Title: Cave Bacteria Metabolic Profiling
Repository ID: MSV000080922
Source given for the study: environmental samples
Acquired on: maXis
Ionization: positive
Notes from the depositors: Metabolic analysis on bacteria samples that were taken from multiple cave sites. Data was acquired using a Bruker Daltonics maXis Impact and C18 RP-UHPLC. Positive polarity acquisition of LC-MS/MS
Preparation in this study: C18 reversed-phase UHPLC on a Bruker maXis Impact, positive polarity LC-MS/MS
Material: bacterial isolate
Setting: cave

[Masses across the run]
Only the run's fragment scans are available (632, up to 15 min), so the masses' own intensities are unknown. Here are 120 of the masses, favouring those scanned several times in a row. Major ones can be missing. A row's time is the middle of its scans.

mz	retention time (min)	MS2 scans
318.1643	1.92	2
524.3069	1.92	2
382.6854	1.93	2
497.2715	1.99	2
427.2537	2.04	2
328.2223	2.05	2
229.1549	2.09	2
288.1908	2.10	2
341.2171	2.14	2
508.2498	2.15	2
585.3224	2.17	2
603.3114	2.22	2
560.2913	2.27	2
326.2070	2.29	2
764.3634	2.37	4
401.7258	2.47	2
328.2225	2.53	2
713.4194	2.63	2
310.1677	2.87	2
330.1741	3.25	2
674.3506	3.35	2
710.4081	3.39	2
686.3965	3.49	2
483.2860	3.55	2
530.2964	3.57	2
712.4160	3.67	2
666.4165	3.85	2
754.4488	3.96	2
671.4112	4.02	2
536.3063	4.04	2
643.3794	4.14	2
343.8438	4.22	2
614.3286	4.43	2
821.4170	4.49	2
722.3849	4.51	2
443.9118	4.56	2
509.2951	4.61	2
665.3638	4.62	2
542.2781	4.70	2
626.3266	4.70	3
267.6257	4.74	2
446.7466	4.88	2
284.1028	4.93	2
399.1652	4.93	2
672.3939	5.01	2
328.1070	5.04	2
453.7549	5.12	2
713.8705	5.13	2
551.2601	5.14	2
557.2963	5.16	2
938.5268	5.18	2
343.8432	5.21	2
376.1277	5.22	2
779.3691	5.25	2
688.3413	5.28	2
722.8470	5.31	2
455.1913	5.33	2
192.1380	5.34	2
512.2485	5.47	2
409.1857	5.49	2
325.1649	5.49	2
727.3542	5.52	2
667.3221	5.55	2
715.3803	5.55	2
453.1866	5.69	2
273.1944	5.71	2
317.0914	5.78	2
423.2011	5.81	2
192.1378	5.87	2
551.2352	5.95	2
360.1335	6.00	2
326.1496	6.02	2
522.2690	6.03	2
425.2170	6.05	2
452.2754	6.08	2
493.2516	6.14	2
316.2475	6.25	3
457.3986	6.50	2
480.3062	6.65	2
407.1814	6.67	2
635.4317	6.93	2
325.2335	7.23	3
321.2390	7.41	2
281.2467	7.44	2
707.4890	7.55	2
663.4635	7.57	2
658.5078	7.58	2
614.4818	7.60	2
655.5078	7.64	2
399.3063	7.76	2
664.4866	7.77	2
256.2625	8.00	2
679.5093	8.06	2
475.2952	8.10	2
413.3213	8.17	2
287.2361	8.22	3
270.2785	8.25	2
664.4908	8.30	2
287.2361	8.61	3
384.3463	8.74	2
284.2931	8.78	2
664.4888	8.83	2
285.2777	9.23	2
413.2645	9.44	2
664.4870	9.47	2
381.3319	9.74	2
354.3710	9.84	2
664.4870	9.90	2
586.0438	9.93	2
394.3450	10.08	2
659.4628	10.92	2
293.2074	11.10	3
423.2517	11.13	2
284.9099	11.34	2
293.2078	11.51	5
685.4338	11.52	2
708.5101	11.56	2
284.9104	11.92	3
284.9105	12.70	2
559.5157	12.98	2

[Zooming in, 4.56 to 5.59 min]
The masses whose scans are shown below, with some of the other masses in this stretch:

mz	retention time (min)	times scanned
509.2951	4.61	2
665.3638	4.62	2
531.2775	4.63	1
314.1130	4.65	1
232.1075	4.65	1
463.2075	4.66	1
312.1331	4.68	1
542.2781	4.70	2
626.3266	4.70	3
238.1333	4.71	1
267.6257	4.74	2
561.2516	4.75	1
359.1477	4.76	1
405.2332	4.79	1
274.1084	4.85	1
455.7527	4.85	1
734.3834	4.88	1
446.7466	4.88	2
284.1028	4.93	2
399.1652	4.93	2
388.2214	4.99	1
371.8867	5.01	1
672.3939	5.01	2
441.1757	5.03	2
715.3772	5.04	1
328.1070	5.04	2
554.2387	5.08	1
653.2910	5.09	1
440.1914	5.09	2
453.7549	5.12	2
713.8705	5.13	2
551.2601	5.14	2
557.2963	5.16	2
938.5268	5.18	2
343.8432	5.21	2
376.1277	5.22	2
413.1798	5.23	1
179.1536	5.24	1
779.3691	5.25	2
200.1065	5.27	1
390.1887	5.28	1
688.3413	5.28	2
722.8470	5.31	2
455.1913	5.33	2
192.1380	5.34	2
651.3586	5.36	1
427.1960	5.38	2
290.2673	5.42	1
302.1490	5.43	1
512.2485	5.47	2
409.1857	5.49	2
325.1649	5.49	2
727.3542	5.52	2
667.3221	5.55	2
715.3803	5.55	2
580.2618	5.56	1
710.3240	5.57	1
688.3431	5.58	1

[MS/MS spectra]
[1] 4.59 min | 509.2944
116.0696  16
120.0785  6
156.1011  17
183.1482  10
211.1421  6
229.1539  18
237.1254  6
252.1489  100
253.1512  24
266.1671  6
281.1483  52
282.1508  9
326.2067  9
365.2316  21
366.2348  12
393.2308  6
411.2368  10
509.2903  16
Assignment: Ion formula probably C25H41N4O7+.
Peaks: m/z 116.0696 C5H10NO2+; m/z 156.1011 C8H14NO2+; m/z 183.1482 C10H19N2O+; m/z 229.1539 C11H21N2O3+; m/z 252.1489 C16H18N3+; m/z 266.1671 C17H20N3+; m/z 326.2067 C16H28N3O4+

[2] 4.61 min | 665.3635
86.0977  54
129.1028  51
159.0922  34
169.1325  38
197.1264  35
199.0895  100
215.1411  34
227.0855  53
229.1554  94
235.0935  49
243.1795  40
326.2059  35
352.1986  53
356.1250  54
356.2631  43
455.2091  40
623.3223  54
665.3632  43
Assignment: Mass differences fit C3H6 to 623.3223. Low-mass fragments fit 86.0977 C5H12N+.

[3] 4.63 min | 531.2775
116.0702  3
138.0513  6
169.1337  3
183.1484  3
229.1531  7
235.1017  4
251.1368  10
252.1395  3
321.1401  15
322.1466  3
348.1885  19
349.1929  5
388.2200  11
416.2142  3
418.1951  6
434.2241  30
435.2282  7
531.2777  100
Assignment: C25H40N4NaO7+; most likely C25H40N4O7 as [M+Na]+. No structure assigned. A better scan would help confirm this.
Peaks: m/z 116.0702 C5H10NO2+; m/z 169.1337 C9H17N2O+; m/z 531.2777 precursor

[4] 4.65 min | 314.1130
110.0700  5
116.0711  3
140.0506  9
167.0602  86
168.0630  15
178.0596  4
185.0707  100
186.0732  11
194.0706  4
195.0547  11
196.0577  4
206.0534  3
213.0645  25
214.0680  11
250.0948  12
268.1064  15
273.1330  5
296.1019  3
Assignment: Tentatively CC(O)C(NC(=O)c1cc2c(cn1)[nH]c1ccccc12)C(=O)O (C16H15N3O4, [M+H]+).
Candidates for C16H15N3O4 [M+H]+, with the chance of each: CC(O)C(NC(=O)c1cc2c(cn1)[nH]c1ccccc12)C(=O)O: 0.60; CC(O)C(NC(=O)c1nccc2c1[nH]c1ccccc12)C(=O)O (in silico): 0.04; something else: 0.36
Peaks: m/z 110.0700 C5H8N3+; m/z 140.0506 C10H6N+; m/z 167.0602 C11H7N2+; m/z 178.0596 C8H8N3O2+; m/z 185.0707 C11H9N2O+; m/z 195.0547 C12H7N2O+; m/z 213.0645 C12H9N2O2+; m/z 268.1064 C15H14N3O2+ (CH2O2 lost)

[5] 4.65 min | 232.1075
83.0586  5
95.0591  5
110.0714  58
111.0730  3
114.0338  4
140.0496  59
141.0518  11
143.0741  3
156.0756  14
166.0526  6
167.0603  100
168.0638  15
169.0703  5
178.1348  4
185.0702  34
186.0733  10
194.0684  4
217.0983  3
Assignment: Tentative formulas, best first: C12H14N3O2+, score 0.74. If right, neutral C12H13N3O2, [M+H]+. If C12H14N3O2+: peaks explained: 185.0702 C11H9N2O+, 167.0603 C11H7N2+, 156.0756 C6H10N3O2+, 140.0496 C10H6N+, 110.0714 C5H8N3+, 95.0591 C5H7N2+, 83.0586 C4H7N2+.

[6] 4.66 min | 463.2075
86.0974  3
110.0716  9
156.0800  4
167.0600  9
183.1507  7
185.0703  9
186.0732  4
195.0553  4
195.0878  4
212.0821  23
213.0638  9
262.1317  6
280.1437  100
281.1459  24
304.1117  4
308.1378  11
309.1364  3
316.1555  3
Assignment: C24H27N6O4+; most likely C24H26N6O4 as [M+H]+. No structure assigned.
Peaks: m/z 110.0716 C5H8N3+; m/z 156.0800 C11H10N+; m/z 167.0600 C11H7N2+; m/z 183.1507 C10H19N2O+; m/z 185.0703 C11H9N2O+; m/z 195.0553 C12H7N2O+; m/z 212.0821 C12H10N3O+

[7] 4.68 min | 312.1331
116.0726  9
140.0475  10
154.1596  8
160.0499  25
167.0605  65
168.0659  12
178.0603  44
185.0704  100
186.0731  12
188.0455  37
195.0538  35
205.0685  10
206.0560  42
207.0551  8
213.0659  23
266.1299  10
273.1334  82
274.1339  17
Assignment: Likely CC(C)C(NC(=O)c1cc2c(cn1)[nH]c1ccccc12)C(=O)O (C17H17N3O3, [M+H]+).
Candidates for C17H17N3O3 [M+H]+, with the chance of each: CC(C)C(NC(=O)c1cc2c(cn1)[nH]c1ccccc12)C(=O)O: 0.70; something else: 0.30
Peaks: m/z 116.0726 C5H10NO2+ (piece *NC(C(=O)O)C(C)C); m/z 160.0499 C8H6N3O+; m/z 167.0605 C11H7N2+ (piece *c1cc2c(cn1)[nH]c1ccccc12); m/z 178.0603 C8H8N3O2+; m/z 185.0704 C11H9N2O+; m/z 188.0455 C9H6N3O2+; m/z 195.0538 C12H7N2O+ (piece *C(=O)c1cc2c(cn1)[nH]c1ccccc12); m/z 206.0560 C9H8N3O3+; m/z 207.0551 C13H7N2O+; m/z 213.0659 C12H9N2O2+ (C5H9NO lost); m/z 266.1299 C16H16N3O+ (CH2O2 lost)

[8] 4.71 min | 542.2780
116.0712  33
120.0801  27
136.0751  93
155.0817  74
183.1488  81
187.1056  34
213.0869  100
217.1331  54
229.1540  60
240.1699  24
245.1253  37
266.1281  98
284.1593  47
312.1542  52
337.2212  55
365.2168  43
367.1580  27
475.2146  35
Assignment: Low-mass fragments fit 116.0712 C5H10NO2+.

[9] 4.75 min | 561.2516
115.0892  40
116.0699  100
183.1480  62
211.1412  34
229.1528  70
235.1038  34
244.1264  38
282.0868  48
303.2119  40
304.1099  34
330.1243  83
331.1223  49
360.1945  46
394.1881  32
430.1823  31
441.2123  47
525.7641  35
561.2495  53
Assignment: Low-mass fragments fit 116.0699 C5H10NO2+.

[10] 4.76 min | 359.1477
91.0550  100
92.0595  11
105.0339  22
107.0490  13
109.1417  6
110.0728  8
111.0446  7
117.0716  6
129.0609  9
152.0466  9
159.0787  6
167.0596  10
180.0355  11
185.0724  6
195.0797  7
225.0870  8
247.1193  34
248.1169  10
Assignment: Ion formula probably C20H23O6+.
Candidates for C20H22O6 [M+H]+, with the chance of each: OCC1OC(c2ccccc2)OC2C(CO)OC(c3ccccc3)OC12: 0.29; OCC(O)C1OC(c2ccccc2)OC2COC(c3ccccc3)OC21: 0.15; something else: 0.56
Peaks: m/z 91.0550 C7H7+; m/z 105.0339 C7H5O+; m/z 107.0490 C7H7O+; m/z 111.0446 C6H7O2+; m/z 117.0716 C9H9+; m/z 159.0787 C11H11O+; m/z 195.0797 C14H11O+

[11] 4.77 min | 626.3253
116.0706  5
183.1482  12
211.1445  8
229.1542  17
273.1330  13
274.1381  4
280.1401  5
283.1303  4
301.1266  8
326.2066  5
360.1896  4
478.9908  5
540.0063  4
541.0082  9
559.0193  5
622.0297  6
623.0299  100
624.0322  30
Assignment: C31H44N7O7+; most likely C31H43N7O7 as [M+H]+. No structure assigned. Much of the strong signal is not assigned to this ion.

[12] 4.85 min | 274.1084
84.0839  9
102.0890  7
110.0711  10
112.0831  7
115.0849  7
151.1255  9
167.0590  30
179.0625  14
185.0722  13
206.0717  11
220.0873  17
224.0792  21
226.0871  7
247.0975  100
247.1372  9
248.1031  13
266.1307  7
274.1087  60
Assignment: C16H12N5+; most likely C16H11N5 as [M+H]+. No structure assigned. A better scan would help confirm this.
Peaks: m/z 167.0590 C11H7N2+; m/z 179.0625 C12H7N2+ (C4H5N3 lost); m/z 206.0717 C13H8N3+ (C3H4N2 lost); m/z 220.0873 C14H10N3+ (C2H2N2 lost); m/z 247.0975 C15H11N4+ (HCN lost); m/z 274.1087 precursor

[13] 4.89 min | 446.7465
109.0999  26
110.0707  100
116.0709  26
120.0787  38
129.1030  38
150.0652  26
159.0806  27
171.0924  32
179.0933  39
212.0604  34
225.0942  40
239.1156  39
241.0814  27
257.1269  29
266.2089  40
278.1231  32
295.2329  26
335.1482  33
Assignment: Low-mass fragments fit 116.0709 C5H10NO2+.

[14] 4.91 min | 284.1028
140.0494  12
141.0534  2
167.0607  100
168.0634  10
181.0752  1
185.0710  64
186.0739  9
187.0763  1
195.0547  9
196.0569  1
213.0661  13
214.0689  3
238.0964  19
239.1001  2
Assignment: Tentatively 2-(9H-pyrido[3,4-b]indole-3-carbonylamino)propanoic acid, CC(NC(=O)c1cc2c(cn1)[nH]c1ccccc12)C(=O)O (C15H13N3O3, [M+H]+).
Candidates for C15H13N3O3 [M+H]+, with the chance of each: 2-(9H-pyrido[3,4-b]indole-3-carbonylamino)propanoic acid, CC(NC(=O)c1cc2c(cn1)[nH]c1ccccc12)C(=O)O: 0.51; CC(NC(=O)c1nccc2c1[nH]c1ccccc12)C(=O)O (in silico): 0.08; something else: 0.41
Peaks: m/z 140.0494 C10H6N+; m/z 167.0607 C11H7N2+; m/z 185.0710 C11H9N2O+ (C4H5NO2 lost); m/z 195.0547 C12H7N2O+ (C3H7NO2 lost); m/z 213.0661 C12H9N2O2+ (C3H5NO lost); m/z 238.0964 C14H12N3O+ (CH2O2 lost)

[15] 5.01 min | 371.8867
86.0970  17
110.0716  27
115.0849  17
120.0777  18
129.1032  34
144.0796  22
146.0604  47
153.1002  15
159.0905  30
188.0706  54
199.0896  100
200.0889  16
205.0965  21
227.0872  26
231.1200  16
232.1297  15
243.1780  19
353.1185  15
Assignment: Low-mass fragments fit 115.0849 C5H11N2O+, 86.0970 C5H12N+.

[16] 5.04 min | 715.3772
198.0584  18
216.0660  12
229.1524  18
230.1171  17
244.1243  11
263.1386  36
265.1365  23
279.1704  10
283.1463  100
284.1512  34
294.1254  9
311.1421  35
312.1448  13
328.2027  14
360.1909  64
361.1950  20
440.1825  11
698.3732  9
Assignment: No confident match or formula.

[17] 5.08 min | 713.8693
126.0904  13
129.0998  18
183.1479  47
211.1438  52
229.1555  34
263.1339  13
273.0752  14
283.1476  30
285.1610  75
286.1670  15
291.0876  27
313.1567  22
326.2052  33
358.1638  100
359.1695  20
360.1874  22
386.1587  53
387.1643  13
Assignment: Unassigned.

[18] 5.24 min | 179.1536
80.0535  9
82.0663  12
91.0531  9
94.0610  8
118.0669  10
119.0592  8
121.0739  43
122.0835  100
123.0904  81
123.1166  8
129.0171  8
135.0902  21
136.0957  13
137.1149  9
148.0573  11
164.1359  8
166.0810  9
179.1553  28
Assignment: C11H19N2+; most likely C11H18N2 as [M+H]+. No structure assigned. A better scan would help confirm this.
Candidates for C11H18N2 [M+H]+, with the chance of each: Cc1cnc(C)c(CCC(C)C)n1: 0.19; 2,5-Dimethyl-3-(2-methylbutyl)pyrazine, CCC(C)Cc1nc(C)cnc1C: 0.05; 2,3-dimethyl-5-(2-methylbutyl)pyrazine, CCC(C)Cc1cnc(C)c(C)n1: 0.03; something else: 0.73
Peaks: m/z 82.0663 C5H8N+ (C6H11N lost); m/z 91.0531 C7H7+ (C4H12N2 lost); m/z 123.0904 C7H11N2+ (C4H8 lost); m/z 123.1166 C9H15+ (C2H4N2 lost); m/z 135.0902 C8H11N2+ (C3H8 lost); m/z 179.1553 precursor

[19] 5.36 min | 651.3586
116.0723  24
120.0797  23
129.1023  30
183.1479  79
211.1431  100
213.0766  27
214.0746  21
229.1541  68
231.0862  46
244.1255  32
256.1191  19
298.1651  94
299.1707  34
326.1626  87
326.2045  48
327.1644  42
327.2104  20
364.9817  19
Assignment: Low-mass fragments fit 116.0723 C5H10NO2+.

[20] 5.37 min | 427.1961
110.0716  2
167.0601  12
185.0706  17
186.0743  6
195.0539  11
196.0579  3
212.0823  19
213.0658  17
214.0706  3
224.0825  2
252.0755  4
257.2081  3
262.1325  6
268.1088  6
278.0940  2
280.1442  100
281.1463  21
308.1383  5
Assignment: Tentatively CCC(C)C(NC(=O)c1cc2c(cn1)[nH]c1ccccc12)C(=O)NC(C(=O)O)C(C)O or a related isomer (C22H26N4O5, [M+H]+).
Peaks: m/z 167.0601 C11H7N2+; m/z 185.0706 C11H9N2O+; m/z 195.0539 C12H7N2O+; m/z 212.0823 C12H10N3O+; m/z 213.0658 C12H9N2O2+; m/z 252.0755 C14H10N3O2+; m/z 262.1325 C17H16N3+; m/z 268.1088 C15H14N3O2+; m/z 280.1442 C17H18N3O+; m/z 308.1383 C18H18N3O2+

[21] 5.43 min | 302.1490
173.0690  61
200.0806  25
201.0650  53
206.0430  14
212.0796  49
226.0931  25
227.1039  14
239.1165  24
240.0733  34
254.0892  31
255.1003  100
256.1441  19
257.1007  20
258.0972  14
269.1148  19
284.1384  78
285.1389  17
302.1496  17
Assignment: C16H20N3O3+; most likely C16H19N3O3 as [M+H]+. No structure assigned. A better scan would help confirm this.
Candidates for C16H19N3O3 [M+H]+, with the chance of each: CCC(C)C1(O)NC(=O)C(C)n2c1nc1ccccc1c2=O (in silico): 0.10; something else: 0.90
Peaks: m/z 173.0690 C10H9N2O+; m/z 200.0806 C11H10N3O+; m/z 201.0650 C11H9N2O2+; m/z 212.0796 C12H10N3O+ (C4H10O2 lost); m/z 239.1165 C15H15N2O+ (CH5NO2 lost); m/z 256.1441 C15H18N3O+ (CH2O2 lost); m/z 284.1384 C16H18N3O2+ (H2O lost); m/z 302.1496 precursor

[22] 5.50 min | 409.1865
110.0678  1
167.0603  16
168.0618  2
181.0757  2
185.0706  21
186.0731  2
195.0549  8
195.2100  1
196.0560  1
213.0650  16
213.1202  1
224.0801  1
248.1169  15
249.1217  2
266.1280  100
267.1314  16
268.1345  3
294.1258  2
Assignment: Tentatively CC(C)C(NC(=O)c1cc2c(cn1)[nH]c1ccccc12)C(=O)N1CCCC1C(=O)O or a related isomer (C22H24N4O4, [M+H]+).
Peaks: m/z 167.0603 C11H7N2+; m/z 185.0706 C11H9N2O+; m/z 195.0549 C12H7N2O+; m/z 213.0650 C12H9N2O2+; m/z 248.1169 C16H14N3+; m/z 266.1280 C16H16N3O+

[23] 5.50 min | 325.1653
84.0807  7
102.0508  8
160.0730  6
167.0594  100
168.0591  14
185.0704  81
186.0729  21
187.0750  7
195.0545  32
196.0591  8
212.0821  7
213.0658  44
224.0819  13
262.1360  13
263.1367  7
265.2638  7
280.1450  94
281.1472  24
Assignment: C18H21N4O2+; most likely C18H20N4O2 as [M+H]+. No structure assigned.
Peaks: m/z 84.0807 C5H10N+; m/z 167.0594 C11H7N2+; m/z 185.0704 C11H9N2O+; m/z 195.0545 C12H7N2O+; m/z 212.0821 C12H10N3O+; m/z 213.0658 C12H9N2O2+; m/z 224.0819 C13H10N3O+; m/z 262.1360 C17H16N3+ (CH5NO2 lost); m/z 280.1450 C17H18N3O+ (CH3NO lost)

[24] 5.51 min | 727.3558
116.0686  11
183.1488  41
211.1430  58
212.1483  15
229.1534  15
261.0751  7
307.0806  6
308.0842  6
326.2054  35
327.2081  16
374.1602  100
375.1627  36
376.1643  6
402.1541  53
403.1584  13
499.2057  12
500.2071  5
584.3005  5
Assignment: No confident match or formula.

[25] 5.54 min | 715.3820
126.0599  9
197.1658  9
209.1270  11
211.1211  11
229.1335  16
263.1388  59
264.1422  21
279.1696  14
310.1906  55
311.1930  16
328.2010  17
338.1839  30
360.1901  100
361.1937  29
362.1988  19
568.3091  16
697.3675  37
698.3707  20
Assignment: Mass differences fit H2O to 697.3675. Tentative formulas, best first: C42H52FN2O7+, score 0.34; C38H55N2O11+, score 0.15.

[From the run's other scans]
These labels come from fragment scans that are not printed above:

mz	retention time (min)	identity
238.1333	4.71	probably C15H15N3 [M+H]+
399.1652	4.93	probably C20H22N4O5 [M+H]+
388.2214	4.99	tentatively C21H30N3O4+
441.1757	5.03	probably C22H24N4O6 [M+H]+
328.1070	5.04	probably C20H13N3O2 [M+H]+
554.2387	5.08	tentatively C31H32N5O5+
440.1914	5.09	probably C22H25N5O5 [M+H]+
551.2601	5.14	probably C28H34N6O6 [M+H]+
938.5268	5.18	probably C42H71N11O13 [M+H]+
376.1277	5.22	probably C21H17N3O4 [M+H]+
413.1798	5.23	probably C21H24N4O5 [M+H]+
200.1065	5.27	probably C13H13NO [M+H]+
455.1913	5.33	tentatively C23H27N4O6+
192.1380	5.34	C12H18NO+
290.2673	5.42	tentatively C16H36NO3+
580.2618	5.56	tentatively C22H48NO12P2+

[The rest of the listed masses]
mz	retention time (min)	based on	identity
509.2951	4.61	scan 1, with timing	probably [M+H]+ of the molecule that gives 531.2775 (C25H40N4O7)
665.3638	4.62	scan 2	unlabelled
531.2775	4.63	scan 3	probably C25H40N4O7 [M+Na]+
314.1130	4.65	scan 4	tentatively CC(O)C(NC(=O)c1cc2c(cn1)[nH]c1ccccc12)C(=O)O, C16H15N3O4 [M+H]+
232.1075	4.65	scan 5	unlabelled
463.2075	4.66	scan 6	probably C24H26N6O4 [M+H]+
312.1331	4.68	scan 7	likely CC(C)C(NC(=O)c1cc2c(cn1)[nH]c1ccccc12)C(=O)O, C17H17N3O3 [M+H]+
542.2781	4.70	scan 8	unlabelled
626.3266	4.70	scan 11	probably C31H43N7O7 [M+H]+ (the spectrum may be mixed)
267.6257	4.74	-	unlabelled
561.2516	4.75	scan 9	unlabelled
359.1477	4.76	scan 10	tentatively C20H23O6+
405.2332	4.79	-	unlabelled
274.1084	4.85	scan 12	probably C16H11N5 [M+H]+
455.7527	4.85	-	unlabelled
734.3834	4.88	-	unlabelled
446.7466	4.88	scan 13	unlabelled
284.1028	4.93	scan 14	tentatively 2-(9H-pyrido[3,4-b]indole-3-carbonylamino)propanoic acid, C15H13N3O3 [M+H]+
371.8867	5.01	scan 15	unlabelled
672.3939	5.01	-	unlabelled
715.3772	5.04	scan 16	unlabelled
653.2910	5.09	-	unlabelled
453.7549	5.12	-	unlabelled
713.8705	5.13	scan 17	unlabelled
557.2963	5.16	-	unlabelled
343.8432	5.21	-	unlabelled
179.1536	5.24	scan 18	probably C11H18N2 [M+H]+
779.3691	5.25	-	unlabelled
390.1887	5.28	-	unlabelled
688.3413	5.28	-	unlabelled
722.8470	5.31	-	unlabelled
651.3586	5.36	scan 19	unlabelled
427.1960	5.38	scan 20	tentatively CCC(C)C(NC(=O)c1cc2c(cn1)[nH]c1ccccc12)C(=O)NC(C(=O)O)C(C)O or an isomer, C22H26N4O5 [M+H]+
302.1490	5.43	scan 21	probably C16H19N3O3 [M+H]+
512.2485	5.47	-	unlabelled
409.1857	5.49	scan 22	tentatively CC(C)C(NC(=O)c1cc2c(cn1)[nH]c1ccccc12)C(=O)N1CCCC1C(=O)O or an isomer, C22H24N4O4 [M+H]+
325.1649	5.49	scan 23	probably C18H20N4O2 [M+H]+
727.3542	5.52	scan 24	unlabelled
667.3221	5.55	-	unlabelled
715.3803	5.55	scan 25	unlabelled
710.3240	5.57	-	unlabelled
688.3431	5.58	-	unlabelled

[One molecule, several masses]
- At 4.63 min, 2 masses probably come from one molecule, C25H40N4O7: 531.2775 [M+Na]+ and 509.2951 [M+H]+.